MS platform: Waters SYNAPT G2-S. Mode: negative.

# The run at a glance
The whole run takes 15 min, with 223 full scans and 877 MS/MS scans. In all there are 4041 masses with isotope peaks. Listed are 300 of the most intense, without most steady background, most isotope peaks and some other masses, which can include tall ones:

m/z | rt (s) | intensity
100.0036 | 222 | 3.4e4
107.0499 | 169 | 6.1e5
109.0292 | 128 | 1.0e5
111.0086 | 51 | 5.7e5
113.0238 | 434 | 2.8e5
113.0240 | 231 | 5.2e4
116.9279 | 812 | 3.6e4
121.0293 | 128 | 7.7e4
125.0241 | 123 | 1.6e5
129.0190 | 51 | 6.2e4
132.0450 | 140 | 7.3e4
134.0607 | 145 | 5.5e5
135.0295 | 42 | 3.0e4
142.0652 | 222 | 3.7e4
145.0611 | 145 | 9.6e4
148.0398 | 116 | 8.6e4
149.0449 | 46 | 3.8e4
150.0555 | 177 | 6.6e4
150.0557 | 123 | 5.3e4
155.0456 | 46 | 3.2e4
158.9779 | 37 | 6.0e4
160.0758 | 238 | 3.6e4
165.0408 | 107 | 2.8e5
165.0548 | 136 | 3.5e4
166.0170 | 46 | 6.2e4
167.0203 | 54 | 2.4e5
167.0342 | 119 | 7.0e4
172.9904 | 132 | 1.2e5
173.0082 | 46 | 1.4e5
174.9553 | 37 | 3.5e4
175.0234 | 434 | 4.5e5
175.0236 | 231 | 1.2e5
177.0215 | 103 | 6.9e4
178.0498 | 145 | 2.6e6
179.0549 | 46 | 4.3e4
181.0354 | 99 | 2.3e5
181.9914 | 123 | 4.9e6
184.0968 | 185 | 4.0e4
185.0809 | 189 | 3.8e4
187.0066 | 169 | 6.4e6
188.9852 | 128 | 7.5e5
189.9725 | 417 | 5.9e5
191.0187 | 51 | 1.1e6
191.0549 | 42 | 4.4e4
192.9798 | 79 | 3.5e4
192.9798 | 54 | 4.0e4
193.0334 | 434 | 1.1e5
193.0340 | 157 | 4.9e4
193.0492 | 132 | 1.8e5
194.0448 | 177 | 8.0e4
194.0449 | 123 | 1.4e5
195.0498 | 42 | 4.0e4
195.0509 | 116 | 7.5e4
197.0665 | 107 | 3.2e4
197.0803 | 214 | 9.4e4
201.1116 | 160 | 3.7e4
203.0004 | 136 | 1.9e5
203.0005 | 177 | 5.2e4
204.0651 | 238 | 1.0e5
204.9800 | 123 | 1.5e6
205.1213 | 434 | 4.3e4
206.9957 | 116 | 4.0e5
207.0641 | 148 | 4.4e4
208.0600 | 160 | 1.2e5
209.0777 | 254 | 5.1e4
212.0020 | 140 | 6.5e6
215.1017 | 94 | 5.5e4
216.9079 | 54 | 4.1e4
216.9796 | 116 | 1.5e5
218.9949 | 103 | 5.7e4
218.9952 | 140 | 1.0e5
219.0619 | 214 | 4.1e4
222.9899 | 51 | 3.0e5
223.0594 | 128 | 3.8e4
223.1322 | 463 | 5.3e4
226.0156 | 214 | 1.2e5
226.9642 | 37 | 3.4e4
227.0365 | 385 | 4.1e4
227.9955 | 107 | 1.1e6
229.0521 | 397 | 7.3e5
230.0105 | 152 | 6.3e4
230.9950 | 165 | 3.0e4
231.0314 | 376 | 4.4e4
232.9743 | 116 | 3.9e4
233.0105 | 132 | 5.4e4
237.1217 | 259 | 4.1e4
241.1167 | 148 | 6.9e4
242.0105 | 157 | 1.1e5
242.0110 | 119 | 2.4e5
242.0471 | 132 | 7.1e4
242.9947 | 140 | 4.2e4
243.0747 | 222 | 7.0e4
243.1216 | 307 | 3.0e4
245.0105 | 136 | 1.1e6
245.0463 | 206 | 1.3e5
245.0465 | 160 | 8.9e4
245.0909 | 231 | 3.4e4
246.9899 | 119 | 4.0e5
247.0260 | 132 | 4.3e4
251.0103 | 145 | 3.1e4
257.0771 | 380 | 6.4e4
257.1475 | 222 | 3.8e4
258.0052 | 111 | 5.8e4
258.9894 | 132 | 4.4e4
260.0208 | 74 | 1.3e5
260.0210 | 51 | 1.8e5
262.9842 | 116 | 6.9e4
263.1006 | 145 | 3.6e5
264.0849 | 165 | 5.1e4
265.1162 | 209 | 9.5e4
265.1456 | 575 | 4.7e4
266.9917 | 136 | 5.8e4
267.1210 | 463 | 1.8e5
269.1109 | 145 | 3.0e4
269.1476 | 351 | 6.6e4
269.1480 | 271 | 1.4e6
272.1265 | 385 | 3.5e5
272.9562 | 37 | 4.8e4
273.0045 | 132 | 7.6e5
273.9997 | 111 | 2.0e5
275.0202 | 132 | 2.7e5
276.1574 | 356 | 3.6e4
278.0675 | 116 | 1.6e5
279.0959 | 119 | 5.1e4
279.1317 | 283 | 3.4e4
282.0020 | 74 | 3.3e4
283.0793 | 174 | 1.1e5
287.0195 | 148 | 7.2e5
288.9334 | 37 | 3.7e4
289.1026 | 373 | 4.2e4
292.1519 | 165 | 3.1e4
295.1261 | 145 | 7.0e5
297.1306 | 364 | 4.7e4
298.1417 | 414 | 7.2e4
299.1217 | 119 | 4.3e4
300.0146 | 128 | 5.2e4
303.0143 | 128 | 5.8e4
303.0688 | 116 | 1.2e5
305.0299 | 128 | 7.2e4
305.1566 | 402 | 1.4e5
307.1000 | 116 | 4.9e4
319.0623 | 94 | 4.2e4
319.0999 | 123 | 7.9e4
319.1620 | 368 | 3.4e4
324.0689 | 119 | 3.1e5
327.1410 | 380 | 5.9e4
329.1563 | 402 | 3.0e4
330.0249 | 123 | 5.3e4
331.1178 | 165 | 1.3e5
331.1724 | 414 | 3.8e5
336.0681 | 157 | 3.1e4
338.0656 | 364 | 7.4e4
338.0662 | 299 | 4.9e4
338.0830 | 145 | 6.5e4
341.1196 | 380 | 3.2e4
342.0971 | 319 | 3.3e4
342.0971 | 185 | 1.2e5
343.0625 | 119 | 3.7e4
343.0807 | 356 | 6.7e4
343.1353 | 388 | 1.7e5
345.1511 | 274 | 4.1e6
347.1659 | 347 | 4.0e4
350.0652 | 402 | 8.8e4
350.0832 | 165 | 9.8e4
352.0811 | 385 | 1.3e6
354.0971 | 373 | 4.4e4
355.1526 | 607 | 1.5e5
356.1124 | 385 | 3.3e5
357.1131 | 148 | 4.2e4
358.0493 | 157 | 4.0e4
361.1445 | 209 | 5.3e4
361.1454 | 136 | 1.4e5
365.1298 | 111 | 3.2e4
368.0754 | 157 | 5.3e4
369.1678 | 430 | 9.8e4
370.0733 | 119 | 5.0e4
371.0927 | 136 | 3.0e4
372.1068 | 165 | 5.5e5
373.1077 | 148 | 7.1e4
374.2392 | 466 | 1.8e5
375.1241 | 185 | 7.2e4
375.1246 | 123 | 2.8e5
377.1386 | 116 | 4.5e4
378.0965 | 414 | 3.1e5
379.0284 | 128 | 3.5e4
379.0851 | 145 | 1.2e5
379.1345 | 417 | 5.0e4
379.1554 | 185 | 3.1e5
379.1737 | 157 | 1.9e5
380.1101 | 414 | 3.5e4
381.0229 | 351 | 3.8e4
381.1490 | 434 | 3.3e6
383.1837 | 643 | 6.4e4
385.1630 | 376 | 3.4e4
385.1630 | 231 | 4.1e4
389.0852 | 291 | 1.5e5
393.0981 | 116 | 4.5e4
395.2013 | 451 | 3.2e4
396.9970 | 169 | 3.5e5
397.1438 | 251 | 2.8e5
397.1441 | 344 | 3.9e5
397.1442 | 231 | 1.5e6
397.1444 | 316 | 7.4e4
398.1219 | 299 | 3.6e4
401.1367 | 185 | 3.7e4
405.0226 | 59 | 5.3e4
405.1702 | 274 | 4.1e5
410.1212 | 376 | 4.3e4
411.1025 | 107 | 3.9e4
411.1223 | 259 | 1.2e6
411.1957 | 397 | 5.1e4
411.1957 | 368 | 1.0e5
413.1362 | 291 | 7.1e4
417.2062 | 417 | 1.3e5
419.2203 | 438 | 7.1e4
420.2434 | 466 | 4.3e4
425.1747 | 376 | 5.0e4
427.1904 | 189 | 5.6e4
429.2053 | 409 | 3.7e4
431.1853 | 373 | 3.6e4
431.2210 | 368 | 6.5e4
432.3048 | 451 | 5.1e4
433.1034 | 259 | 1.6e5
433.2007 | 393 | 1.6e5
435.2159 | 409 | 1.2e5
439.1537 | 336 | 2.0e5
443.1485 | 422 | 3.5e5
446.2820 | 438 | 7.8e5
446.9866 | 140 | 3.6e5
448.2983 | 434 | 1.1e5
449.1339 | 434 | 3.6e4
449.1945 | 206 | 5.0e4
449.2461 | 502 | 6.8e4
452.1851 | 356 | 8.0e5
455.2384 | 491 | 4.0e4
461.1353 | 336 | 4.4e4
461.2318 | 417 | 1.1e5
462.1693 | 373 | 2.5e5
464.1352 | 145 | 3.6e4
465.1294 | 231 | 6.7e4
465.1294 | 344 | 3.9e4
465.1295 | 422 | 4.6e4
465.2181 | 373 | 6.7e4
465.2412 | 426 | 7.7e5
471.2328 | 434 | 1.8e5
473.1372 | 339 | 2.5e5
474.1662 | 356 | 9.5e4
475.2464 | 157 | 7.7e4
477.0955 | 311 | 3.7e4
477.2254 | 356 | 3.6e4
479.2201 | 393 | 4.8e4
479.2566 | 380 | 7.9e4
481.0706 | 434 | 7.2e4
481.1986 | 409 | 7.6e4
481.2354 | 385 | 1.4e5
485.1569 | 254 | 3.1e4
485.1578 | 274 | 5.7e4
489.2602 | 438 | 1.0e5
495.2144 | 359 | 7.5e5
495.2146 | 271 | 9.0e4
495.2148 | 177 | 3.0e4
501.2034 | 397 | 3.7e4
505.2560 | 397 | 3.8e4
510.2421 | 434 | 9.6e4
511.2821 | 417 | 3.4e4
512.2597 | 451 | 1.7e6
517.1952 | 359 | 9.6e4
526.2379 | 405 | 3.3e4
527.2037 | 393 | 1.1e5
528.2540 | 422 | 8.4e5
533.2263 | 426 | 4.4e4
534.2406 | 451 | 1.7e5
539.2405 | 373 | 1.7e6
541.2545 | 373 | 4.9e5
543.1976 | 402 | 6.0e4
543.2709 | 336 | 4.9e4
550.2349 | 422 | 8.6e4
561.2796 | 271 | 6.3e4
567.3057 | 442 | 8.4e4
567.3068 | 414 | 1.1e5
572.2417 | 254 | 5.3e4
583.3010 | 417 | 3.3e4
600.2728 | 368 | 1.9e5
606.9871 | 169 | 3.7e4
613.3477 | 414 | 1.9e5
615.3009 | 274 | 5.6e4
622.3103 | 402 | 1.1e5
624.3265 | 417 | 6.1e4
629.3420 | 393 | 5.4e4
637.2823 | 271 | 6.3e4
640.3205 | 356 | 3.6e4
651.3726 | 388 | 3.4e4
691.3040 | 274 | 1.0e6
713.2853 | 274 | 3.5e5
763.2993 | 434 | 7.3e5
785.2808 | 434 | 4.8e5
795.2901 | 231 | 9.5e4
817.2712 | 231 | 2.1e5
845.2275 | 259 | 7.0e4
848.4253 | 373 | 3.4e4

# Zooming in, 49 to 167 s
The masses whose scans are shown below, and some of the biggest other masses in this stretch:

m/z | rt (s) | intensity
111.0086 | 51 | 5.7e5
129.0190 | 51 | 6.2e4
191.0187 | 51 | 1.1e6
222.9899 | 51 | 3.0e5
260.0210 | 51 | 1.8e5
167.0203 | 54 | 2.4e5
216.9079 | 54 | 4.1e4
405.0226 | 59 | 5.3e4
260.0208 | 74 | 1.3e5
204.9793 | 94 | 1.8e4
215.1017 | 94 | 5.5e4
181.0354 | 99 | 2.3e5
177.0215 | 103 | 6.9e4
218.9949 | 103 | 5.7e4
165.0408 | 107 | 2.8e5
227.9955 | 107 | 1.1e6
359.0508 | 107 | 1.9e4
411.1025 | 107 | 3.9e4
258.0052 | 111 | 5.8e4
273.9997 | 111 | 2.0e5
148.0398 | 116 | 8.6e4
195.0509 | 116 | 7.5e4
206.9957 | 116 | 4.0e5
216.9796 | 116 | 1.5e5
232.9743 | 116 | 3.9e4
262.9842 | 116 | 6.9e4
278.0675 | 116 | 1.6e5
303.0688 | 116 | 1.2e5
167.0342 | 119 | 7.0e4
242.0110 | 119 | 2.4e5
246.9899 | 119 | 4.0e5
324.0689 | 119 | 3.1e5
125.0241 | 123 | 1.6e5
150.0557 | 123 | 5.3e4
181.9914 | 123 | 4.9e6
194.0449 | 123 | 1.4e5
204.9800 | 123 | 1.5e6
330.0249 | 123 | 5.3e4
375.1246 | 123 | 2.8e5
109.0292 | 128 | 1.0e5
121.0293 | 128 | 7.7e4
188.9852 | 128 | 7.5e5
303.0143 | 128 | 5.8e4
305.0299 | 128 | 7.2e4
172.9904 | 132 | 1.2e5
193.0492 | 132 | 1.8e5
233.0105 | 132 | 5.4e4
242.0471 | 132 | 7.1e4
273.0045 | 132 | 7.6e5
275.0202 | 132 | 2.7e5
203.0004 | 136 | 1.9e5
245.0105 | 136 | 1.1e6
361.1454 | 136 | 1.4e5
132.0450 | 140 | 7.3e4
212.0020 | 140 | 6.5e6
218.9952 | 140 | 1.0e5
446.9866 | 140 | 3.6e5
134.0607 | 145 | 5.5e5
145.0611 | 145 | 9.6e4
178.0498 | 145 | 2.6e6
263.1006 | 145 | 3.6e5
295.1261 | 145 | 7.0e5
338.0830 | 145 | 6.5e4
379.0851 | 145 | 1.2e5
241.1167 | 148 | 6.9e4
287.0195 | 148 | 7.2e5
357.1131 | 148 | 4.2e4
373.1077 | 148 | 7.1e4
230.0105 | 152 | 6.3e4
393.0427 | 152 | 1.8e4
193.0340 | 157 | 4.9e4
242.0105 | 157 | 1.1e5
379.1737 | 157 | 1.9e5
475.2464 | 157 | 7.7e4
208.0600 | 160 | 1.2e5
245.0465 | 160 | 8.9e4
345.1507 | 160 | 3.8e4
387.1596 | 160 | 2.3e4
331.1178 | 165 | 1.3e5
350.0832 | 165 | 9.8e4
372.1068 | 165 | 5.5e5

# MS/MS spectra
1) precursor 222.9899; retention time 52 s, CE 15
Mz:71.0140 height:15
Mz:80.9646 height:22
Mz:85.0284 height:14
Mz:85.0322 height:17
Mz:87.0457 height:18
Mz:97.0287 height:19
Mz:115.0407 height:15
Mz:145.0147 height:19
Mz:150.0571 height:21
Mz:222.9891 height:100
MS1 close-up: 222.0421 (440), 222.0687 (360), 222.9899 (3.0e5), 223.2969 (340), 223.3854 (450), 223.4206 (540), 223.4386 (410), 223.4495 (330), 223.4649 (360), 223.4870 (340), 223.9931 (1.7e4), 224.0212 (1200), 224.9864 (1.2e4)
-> Unassigned.

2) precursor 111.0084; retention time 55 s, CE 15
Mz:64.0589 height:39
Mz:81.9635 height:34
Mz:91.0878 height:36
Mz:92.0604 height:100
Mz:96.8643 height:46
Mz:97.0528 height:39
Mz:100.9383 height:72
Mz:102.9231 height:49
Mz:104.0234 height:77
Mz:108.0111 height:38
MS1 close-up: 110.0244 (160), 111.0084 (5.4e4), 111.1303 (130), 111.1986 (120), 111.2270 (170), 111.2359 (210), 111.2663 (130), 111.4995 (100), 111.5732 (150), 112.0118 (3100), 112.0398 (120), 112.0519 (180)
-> Tentative composition C5H3O3-. Much of the strong signal is not assigned to this ion.

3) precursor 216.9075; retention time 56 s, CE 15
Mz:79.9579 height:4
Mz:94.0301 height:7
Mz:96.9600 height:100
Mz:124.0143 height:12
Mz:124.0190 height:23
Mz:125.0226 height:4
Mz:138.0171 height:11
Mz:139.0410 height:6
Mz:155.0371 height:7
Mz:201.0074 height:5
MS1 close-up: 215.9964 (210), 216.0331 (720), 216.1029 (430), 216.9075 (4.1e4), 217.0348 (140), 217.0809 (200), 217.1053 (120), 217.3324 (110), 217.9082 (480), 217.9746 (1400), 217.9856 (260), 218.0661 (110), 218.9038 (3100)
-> Likely inorganic or metal-containing ion.

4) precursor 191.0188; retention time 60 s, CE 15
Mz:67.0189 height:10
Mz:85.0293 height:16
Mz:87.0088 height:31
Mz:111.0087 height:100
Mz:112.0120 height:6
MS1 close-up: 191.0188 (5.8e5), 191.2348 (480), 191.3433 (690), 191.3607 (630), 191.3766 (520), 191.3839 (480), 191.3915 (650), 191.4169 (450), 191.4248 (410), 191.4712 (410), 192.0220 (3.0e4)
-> Putatively Citric acid (C6H8O7, [M-H]-): C(O)(CC(=O)O)(CC(=O)O)C(=O)O.
Annotated peaks:
- 111.0087 = C5H3O3- (loss of CH4O4)
- 87.0088 = C3H3O3-
- 85.0293 = C4H5O2-
- 67.0189 = C4H3O-

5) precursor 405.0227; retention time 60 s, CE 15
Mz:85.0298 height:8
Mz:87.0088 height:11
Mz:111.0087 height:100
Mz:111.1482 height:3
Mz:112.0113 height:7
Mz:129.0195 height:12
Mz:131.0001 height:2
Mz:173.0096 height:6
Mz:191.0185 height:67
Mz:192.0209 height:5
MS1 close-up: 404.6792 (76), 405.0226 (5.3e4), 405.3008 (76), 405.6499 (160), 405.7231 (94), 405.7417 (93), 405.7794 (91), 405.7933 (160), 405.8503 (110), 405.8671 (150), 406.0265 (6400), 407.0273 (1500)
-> Formula candidates: C17H13N2O6S2- 0.09.

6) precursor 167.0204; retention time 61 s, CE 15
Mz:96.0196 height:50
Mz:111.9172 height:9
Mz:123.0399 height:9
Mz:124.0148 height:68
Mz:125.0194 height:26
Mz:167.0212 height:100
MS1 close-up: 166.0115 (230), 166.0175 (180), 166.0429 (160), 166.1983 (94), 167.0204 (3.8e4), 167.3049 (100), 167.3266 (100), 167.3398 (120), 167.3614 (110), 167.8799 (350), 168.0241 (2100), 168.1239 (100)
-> [M-H]- of C5H4N4O3; best candidate, uncertain: Uric acid, O=c1[nH]c(=O)c2[nH]c(O)nc2[nH]1.
Chance of each structure for C5H4N4O3 [M-H]-:
- Uric acid, O=c1[nH]c(=O)c2[nH]c(O)nc2[nH]1: 0.60
- 2,4-dihydro-1H-pyrazolo[4,3-d]pyrimidine-3,5,7-trione, O=c1[nH]c(=O)c2[nH][nH]c(=O)c2[nH]1: 0.05
- other: 0.35
Annotated peaks:
- 167.0212 = precursor
- 124.0148 = C4H2N3O2- (loss of HNCO)
- 96.0196 = C3H2N3O- (loss of C2HNO2)

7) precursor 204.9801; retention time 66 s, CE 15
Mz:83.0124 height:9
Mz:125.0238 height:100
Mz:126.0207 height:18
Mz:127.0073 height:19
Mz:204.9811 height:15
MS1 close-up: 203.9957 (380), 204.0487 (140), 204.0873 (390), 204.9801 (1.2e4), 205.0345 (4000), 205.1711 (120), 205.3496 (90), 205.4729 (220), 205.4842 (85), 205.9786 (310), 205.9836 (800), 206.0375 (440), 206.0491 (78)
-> C6H5O6S-; most likely C6H6O6S as [M-H]-. No structure assigned.
Chance of each structure for C6H6O6S [M-H]-:
- O=S(=O)(O)Oc1cc(O)cc(O)c1: 0.16
- other: 0.84
Annotated peaks:
- 204.9811 = precursor
- 125.0238 = C6H5O3- (loss of SO3)

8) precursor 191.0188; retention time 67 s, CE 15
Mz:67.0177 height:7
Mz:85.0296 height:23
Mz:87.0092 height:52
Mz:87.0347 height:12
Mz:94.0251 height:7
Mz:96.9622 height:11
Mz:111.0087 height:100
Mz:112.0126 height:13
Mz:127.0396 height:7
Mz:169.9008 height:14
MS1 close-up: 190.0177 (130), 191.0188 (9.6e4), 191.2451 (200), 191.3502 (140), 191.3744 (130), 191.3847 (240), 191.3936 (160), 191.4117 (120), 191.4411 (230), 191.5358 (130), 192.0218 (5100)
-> Level 3: C6H8O7 | [M-H]- | Citric acid or isomer | O=C(O)CC(O)(CC(=O)O)C(=O)O.
Annotated peaks:
- 111.0087 = C5H3O3- (loss of CH4O4)
- 87.0092 = C3H3O3-
- 85.0296 = C4H5O2-

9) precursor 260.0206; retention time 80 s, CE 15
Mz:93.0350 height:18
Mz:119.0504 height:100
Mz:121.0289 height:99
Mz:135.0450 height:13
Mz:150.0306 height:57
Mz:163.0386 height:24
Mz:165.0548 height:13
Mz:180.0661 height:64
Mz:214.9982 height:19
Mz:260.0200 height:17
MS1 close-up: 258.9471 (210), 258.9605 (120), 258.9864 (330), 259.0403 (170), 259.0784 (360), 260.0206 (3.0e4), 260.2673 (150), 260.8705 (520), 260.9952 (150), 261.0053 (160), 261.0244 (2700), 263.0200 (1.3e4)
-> The ion is C9H10NO6S-. Likely class: Carboxylic acids and derivatives.
Annotated peaks:
- 180.0661 = C9H10NO3- (loss of SO3)
- 165.0548 = C9H9O3- (loss of HNO3S)
- 135.0450 = C8H7O2-
- 121.0289 = C7H5O2-
- 119.0504 = C8H7O-
- 93.0350 = C6H5O-

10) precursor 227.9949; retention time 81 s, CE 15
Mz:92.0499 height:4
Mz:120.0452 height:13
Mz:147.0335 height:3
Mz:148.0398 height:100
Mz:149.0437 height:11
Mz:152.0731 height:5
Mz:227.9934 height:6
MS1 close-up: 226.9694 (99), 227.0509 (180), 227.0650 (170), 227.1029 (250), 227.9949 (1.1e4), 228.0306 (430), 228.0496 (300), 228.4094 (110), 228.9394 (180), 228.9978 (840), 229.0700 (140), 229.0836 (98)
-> C8H6NO5S-; most likely C8H7NO5S as [M-H]-. No structure assigned.
Chance of each structure for C8H7NO5S [M-H]-:
- (2-oxo-1,3-dihydroindol-5-yl) hydrogen sulfate, O=C1Cc2cc(OS(=O)(=O)O)ccc2N1: 0.22
- (5-hydroxy-1H-indol-6-yl) hydrogen sulfate, O=S(=O)(O)Oc1cc2[nH]ccc2cc1O: 0.07
- O=C1Cc2ccc(OS(=O)(=O)O)cc2N1 (in silico): 0.04
- other: 0.67
Annotated peaks:
- 148.0398 = C8H6NO2- (loss of SO3)
- 120.0452 = C7H6NO-
- 92.0499 = C6H6N-

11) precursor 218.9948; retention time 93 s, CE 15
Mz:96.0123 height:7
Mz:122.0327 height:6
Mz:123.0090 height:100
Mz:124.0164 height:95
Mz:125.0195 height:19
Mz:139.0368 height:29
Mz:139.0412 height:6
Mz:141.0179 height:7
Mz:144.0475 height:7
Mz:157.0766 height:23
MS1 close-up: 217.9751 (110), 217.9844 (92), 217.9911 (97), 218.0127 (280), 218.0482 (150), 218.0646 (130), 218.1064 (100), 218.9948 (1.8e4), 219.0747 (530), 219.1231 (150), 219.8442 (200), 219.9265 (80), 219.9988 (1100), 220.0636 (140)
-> C7H7O6S-; most likely C7H8O6S as [M-H]-. No structure assigned. Likely class: Organic sulfuric acids and derivatives. This scan alone may not settle the call.
Annotated peaks:
- 139.0412 = C7H7O3- (loss of SO3)

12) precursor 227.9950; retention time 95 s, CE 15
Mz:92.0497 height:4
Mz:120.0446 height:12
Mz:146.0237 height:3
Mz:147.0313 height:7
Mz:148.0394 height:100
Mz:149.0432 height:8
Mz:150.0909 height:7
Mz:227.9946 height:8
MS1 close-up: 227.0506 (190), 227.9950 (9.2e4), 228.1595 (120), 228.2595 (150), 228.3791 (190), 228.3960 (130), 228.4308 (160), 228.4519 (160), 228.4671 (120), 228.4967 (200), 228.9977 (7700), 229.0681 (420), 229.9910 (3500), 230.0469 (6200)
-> C8H6NO5S-; most likely C8H7NO5S as [M-H]-. No structure assigned.
Chance of each structure for C8H7NO5S [M-H]-:
- (2-oxo-1,3-dihydroindol-5-yl) hydrogen sulfate, O=C1Cc2cc(OS(=O)(=O)O)ccc2N1: 0.22
- (5-hydroxy-1H-indol-6-yl) hydrogen sulfate, O=S(=O)(O)Oc1cc2[nH]ccc2cc1O: 0.07
- O=C1Cc2ccc(OS(=O)(=O)O)cc2N1 (in silico): 0.04
- other: 0.67
Annotated peaks:
- 148.0394 = C8H6NO2- (loss of SO3)
- 120.0446 = C7H6NO-
- 92.0497 = C6H6N-

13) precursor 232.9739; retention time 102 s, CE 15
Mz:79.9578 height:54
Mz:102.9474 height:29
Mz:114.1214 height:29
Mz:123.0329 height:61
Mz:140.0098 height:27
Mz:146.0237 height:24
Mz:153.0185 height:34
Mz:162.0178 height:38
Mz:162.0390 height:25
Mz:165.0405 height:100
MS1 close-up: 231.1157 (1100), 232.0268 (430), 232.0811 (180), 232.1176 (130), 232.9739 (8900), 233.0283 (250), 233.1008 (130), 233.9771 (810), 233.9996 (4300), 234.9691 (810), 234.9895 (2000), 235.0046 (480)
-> The ion is C7H5O7S-. This scan alone may not settle the call. Much of the strong signal is not assigned to this ion.

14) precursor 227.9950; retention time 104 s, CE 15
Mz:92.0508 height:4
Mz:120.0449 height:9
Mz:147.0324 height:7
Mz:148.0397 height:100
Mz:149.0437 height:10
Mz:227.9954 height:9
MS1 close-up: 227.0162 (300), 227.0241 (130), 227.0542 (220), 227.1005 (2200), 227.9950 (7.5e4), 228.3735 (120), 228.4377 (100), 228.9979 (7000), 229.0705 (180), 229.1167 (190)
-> C8H6NO5S-; most likely C8H7NO5S as [M-H]-. No structure assigned.
Chance of each structure for C8H7NO5S [M-H]-:
- (2-oxo-1,3-dihydroindol-5-yl) hydrogen sulfate, O=C1Cc2cc(OS(=O)(=O)O)ccc2N1: 0.22
- (5-hydroxy-1H-indol-6-yl) hydrogen sulfate, O=S(=O)(O)Oc1cc2[nH]ccc2cc1O: 0.07
- O=C1Cc2ccc(OS(=O)(=O)O)cc2N1 (in silico): 0.04
- other: 0.67
Annotated peaks:
- 227.9954 = precursor
- 148.0397 = C8H6NO2- (loss of SO3)
- 120.0449 = C7H6NO-
- 92.0508 = C6H6N-

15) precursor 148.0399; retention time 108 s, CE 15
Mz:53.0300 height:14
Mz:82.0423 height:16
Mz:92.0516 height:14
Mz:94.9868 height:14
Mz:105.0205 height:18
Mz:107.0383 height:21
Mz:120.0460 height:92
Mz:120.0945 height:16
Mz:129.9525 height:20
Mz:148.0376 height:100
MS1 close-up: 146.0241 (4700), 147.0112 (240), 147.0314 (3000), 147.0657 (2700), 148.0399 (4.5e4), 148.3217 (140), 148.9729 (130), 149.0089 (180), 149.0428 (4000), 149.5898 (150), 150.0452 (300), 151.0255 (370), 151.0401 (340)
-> Neutral losses: CO to 120.0460. Formula candidates: C8H6NO2- 0.92. Top candidate: [M-H]- of C8H7NO2. If C8H6NO2-: peaks explained: 120.0460 C7H6NO-, 92.0516 C6H6N-.

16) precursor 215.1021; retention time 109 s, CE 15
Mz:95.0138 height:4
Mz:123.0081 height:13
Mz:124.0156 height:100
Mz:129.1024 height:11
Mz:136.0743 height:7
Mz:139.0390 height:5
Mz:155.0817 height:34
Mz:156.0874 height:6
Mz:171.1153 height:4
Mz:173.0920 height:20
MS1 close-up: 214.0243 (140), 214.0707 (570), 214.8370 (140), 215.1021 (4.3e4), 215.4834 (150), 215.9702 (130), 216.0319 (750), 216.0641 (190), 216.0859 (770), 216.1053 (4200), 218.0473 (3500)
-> Tentative composition C9H15N2O4-. This scan alone may not settle the call.
Annotated peaks:
- 173.0920 = C7H13N2O3- (loss of C2H2O)
- 171.1153 = C8H15N2O2- (loss of CO2)
- 155.0817 = C7H11N2O2- (loss of C2H4O2)
- 139.0390 = C7H7O3- (loss of C2H8N2O)
- 129.1024 = C6H13N2O- (loss of C3H2O3)
- 95.0138 = C5H3O2-

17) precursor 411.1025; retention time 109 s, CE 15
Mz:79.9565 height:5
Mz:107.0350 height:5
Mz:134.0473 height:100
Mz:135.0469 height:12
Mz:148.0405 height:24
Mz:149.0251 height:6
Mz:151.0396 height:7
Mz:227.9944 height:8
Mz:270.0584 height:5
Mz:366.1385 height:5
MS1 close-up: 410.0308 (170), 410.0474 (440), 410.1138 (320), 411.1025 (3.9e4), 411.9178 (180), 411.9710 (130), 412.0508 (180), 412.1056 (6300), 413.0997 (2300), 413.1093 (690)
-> Formula candidates: C19H18F3N2O3S- 0.13.

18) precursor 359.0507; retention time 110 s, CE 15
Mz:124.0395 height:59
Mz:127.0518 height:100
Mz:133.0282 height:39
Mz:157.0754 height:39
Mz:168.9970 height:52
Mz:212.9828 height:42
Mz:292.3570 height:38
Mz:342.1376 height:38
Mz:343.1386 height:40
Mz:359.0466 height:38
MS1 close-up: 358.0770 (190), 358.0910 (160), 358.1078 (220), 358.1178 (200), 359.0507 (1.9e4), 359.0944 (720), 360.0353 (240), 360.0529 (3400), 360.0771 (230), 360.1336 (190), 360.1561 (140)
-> Formula candidates: C17H15N2O3S2- 0.14.

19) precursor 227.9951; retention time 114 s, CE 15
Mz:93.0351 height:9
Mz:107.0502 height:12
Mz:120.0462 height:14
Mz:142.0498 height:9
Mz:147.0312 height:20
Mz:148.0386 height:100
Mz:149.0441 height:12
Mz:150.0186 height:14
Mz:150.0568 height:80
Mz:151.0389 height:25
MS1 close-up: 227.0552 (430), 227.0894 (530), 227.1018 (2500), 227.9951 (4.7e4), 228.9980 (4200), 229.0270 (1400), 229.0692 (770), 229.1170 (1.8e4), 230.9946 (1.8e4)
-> Tentative composition C8H6NO5S-. This scan alone may not settle the call. Much of the strong signal is not assigned to this ion.

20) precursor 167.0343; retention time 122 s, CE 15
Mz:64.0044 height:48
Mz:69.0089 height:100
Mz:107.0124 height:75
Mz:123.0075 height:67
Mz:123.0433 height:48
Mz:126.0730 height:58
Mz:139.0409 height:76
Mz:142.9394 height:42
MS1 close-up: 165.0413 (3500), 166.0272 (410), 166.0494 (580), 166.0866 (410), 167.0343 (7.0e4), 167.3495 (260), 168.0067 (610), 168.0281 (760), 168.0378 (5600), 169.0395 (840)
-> Tentative composition C8H7O4-.

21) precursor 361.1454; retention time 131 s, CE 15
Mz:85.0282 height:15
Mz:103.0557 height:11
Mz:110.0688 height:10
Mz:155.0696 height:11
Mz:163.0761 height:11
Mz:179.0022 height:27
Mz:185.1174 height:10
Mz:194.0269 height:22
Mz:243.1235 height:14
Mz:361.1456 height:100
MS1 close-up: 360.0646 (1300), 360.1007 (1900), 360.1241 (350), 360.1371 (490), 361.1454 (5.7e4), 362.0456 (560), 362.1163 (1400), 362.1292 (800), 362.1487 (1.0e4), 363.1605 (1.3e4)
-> Not annotated.

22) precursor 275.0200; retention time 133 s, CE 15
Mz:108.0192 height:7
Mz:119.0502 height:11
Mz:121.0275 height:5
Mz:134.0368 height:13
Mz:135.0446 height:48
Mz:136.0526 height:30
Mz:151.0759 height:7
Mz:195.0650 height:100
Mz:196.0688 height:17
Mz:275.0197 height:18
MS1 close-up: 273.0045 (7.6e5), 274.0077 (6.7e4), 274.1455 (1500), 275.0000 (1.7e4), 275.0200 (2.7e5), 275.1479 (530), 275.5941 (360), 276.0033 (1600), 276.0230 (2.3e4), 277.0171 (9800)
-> Likely Dihydro-ferulic acid sulfate, COc1cc(CCC(=O)O)ccc1OS(=O)(=O)O or a close isomer (C10H12O7S, [M-H]-).
Chance of each structure for C10H12O7S [M-H]-:
- Dihydro-ferulic acid sulfate, COc1cc(CCC(=O)O)ccc1OS(=O)(=O)O: 0.24
- COc1ccc(CCC(=O)O)cc1OS(=O)(=O)O: 0.09
- other: 0.67
Annotated peaks:
- 195.0650 = C10H11O4- (loss of SO3)
- 151.0759 = C9H11O2-
- 135.0446 = C8H7O2-
- 119.0502 = C8H7O-

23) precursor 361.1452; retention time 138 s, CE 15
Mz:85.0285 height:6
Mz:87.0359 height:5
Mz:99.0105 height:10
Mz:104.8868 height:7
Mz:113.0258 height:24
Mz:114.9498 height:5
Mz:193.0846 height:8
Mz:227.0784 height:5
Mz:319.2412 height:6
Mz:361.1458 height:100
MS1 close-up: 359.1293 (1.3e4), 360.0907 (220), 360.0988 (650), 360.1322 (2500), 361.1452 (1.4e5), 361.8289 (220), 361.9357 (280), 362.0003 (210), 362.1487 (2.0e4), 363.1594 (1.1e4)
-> Unknown.

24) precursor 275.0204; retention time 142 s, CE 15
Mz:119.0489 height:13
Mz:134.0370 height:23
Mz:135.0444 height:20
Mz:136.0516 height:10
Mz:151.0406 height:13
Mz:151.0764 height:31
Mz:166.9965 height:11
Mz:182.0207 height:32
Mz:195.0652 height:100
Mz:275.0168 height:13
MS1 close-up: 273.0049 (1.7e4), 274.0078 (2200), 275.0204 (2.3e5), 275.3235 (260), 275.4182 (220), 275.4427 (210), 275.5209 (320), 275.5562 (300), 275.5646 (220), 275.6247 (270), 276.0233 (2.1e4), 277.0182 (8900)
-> [M-H]- of C10H12O7S; a weak lead is Dihydro-ferulic acid sulfate, COc1cc(CCC(=O)O)ccc1OS(=O)(=O)O or something close to it.
Chance of each structure for C10H12O7S [M-H]-:
- Dihydro-ferulic acid sulfate, COc1cc(CCC(=O)O)ccc1OS(=O)(=O)O: 0.23
- COc1ccc(CCC(=O)O)cc1OS(=O)(=O)O: 0.09
- other: 0.68
Annotated peaks:
- 195.0652 = C10H11O4- (loss of SO3)
- 151.0764 = C9H11O2-
- 151.0406 = C8H7O3-
- 135.0444 = C8H7O2-
- 119.0489 = C8H7O-

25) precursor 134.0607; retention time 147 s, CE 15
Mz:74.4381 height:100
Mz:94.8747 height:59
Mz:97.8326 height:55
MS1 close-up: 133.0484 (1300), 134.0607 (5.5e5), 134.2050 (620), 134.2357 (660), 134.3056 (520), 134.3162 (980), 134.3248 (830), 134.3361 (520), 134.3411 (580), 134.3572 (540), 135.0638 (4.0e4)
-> Tentative composition C8H8NO-. This scan alone may not settle the call. Much of the strong signal is not assigned to this ion.

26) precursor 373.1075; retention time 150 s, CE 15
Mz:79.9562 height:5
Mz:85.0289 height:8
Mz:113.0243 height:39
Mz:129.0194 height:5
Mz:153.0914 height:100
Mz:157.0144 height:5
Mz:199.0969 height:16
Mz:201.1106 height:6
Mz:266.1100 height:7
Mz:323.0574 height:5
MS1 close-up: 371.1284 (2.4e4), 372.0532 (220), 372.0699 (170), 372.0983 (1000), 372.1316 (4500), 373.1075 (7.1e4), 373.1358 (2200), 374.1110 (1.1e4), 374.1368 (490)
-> Formula candidates: C15H21N2O7S- 0.18.

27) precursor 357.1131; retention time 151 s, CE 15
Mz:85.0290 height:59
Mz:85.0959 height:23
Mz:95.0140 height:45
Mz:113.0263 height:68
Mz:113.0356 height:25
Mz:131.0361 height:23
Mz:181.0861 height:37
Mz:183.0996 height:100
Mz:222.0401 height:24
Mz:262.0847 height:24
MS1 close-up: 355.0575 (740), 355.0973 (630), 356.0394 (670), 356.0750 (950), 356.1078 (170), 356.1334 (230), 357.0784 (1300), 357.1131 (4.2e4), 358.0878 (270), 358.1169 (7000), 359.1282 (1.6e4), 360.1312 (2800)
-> Formula candidates: C15H21N2O6S- 0.17.

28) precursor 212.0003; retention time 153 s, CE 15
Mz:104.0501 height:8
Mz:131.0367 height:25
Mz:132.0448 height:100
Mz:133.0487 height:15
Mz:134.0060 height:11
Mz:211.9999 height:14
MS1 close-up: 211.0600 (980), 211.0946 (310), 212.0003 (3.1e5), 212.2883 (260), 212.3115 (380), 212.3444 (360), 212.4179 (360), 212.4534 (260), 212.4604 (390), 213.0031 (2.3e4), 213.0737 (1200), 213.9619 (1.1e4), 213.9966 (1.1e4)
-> [M-H]- of C8H7NO4S; best candidate, uncertain: Indoxyl sulfate, O=S(=O)(O)Oc1c[nH]c2ccccc12.
Chance of each structure for C8H7NO4S [M-H]-:
- Indoxyl sulfate, O=S(=O)(O)Oc1c[nH]c2ccccc12: 0.56
- other: 0.44
Annotated peaks:
- 134.0060 = C7H4NS- (loss of CH2O4)
- 132.0448 = C8H6NO- (loss of SO3)
- 104.0501 = C7H6N-

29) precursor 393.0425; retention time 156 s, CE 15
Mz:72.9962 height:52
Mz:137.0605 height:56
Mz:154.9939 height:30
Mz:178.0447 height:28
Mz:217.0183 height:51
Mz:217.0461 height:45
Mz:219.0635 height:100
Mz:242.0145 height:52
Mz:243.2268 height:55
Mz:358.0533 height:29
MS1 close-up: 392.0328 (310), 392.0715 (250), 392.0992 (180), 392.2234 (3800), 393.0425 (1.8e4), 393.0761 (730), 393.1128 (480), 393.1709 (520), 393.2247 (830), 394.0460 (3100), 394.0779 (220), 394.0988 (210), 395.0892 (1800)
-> No annotation.

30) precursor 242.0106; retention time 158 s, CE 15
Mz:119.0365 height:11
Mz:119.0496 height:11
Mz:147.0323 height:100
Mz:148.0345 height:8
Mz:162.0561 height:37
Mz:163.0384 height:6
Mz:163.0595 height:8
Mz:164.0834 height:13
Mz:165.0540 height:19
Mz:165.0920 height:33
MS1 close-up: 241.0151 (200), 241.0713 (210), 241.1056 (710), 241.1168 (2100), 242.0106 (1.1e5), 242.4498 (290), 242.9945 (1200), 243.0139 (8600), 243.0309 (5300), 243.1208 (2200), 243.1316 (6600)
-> C9H8NO5S-; most likely C9H9NO5S as [M-H]-. No structure assigned. This scan alone may not settle the call.
Chance of each structure for C9H9NO5S [M-H]-:
- (6-methoxy-1H-indol-5-yl) hydrogen sulfate, COc1cc2[nH]ccc2cc1OS(=O)(=O)O: 0.19
- other: 0.81
Annotated peaks:
- 162.0561 = C9H8NO2- (loss of SO3)
- 119.0496 = C8H7O-

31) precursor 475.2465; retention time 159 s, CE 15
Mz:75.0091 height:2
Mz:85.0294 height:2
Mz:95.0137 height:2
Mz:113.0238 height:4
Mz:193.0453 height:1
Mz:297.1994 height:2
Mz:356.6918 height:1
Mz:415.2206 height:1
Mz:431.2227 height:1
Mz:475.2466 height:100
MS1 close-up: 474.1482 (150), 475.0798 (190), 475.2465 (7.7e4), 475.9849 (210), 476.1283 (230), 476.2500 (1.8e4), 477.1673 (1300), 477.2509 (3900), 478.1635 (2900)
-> Formula candidates: C25H35N2O7- 0.25.

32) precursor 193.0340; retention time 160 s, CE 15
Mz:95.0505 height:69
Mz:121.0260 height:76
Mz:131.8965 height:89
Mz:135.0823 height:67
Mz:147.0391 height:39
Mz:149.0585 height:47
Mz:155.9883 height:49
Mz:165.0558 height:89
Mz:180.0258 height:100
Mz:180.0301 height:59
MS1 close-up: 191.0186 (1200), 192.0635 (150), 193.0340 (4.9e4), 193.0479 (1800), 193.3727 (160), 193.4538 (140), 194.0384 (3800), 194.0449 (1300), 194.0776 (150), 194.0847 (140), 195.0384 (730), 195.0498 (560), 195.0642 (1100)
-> Tentative composition C6H9O7-. This scan alone may not settle the call. Much of the strong signal is not assigned to this ion.

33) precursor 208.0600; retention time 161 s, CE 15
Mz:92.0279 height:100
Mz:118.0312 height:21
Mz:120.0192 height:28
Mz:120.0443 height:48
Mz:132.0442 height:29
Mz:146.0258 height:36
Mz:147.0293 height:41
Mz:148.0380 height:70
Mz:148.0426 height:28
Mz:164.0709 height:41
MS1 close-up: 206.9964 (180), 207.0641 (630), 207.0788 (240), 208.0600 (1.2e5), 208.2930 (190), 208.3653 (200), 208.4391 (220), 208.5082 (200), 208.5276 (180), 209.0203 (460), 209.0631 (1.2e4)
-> Tentative composition C10H10NO4-. This scan alone may not settle the call.
Annotated peaks:
- 164.0709 = C9H10NO2- (loss of CO2)
- 132.0442 = C8H6NO- (loss of C2H4O3)
- 120.0443 = C7H6NO- (loss of C3H4O3)
- 118.0312 = C7H4NO- (loss of C3H6O3)

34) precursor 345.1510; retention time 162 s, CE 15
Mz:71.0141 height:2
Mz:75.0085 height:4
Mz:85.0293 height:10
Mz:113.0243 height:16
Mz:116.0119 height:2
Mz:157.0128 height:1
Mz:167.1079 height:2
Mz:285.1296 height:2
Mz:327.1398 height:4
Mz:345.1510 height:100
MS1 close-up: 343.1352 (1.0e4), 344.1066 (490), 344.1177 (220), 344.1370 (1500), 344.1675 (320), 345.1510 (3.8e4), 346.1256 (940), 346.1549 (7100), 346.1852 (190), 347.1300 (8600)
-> Neutral losses: H2O to 327.1398, C2H4O2 to 285.1296. Formula candidates: C11H25N2O10- 0.19.

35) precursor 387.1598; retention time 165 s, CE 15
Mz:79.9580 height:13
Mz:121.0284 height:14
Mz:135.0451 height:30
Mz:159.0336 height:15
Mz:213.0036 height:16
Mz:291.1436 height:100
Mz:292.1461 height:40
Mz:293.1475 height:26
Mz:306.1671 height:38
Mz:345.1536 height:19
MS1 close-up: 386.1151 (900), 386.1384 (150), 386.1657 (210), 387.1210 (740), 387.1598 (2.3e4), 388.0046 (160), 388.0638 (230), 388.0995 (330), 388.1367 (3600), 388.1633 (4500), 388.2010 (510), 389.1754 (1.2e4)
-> Unassigned.

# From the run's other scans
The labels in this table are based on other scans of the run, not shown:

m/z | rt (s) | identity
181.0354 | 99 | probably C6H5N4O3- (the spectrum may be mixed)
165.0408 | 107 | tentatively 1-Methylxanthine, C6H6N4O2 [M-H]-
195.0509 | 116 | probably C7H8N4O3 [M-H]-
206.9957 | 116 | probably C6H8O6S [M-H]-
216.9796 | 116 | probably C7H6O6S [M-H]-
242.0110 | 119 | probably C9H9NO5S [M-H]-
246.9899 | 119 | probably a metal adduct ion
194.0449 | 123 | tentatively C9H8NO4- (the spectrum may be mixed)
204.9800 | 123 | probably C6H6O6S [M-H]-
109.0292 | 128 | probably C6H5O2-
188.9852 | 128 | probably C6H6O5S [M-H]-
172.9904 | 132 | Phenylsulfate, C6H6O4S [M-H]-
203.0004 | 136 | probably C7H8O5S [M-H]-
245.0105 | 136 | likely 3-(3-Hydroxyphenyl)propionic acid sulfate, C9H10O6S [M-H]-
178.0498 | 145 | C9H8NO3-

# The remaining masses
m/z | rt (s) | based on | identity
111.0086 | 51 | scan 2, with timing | C5H3O3-, probably an in-source fragment of the molecule that gives 191.0187 (putatively Citric acid)
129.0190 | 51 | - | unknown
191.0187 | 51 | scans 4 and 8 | putatively Citric acid, C6H8O7 [M-H]-
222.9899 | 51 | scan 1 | unknown
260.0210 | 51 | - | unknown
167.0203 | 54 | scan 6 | tentatively Uric acid, C5H4N4O3 [M-H]-
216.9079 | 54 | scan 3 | probably an inorganic or metal-containing ion
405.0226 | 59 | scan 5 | unknown
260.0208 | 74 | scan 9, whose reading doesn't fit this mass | unknown
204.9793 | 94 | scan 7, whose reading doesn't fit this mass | unknown
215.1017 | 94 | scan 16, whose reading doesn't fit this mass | unknown
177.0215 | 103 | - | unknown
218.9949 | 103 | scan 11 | probably C7H8O6S [M-H]-
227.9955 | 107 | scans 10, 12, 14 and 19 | probably C8H7NO5S [M-H]-
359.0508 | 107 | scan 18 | unknown
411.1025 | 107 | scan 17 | unknown
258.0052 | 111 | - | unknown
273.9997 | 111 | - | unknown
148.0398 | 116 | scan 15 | unknown
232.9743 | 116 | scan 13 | probably C7H5O7S- (the spectrum may be mixed)
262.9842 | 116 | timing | probably [M+HCOO]- of the molecule that gives 216.9796 (C7H6O6S)
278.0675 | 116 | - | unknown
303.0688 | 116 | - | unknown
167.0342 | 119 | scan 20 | tentatively C8H7O4-
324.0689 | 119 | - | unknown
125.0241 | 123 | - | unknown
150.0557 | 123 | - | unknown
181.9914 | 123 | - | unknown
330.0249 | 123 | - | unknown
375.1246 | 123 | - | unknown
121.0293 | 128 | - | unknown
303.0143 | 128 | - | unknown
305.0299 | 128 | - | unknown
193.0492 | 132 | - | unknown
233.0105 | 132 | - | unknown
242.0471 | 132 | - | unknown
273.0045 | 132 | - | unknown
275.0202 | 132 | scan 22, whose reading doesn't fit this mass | unknown
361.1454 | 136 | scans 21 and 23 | unknown
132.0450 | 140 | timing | probably an in-source fragment of the molecule that gives 212.0020 (tentatively Indoxyl sulfate)
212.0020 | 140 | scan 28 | tentatively Indoxyl sulfate, C8H7NO4S [M-H]-
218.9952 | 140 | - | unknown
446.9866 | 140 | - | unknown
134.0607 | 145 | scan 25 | tentatively C8H8NO- (the spectrum may be mixed)
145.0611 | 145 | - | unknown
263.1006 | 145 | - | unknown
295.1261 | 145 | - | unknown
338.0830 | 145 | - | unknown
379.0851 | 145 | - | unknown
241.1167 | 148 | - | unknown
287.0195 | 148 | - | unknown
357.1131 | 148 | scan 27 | unknown
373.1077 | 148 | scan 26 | unknown
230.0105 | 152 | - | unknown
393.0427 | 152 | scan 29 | unknown
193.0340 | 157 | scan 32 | tentatively C6H9O7- (the spectrum may be mixed)
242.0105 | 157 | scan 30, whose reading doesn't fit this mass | unknown
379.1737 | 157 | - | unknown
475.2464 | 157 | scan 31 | unknown
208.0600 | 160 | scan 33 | tentatively C10H10NO4-
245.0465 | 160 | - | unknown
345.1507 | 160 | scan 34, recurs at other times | unknown (perhaps background, or a peak's tail)
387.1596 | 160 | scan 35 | unknown
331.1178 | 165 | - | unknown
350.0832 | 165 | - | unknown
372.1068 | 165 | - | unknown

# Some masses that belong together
- At 51 s, 2 masses probably come from one molecule, putatively Citric acid (C6H8O7): 191.0187 [M-H]- and 111.0086 fragment.
- At 116 s, 2 masses probably come from one molecule, C7H6O6S: 216.9796 [M-H]- and 262.9842 [M+HCOO]-.
- At 140 s, 2 masses probably come from one molecule, tentatively Indoxyl sulfate (C8H7NO4S): 212.0020 [M-H]- and 132.0450 fragment.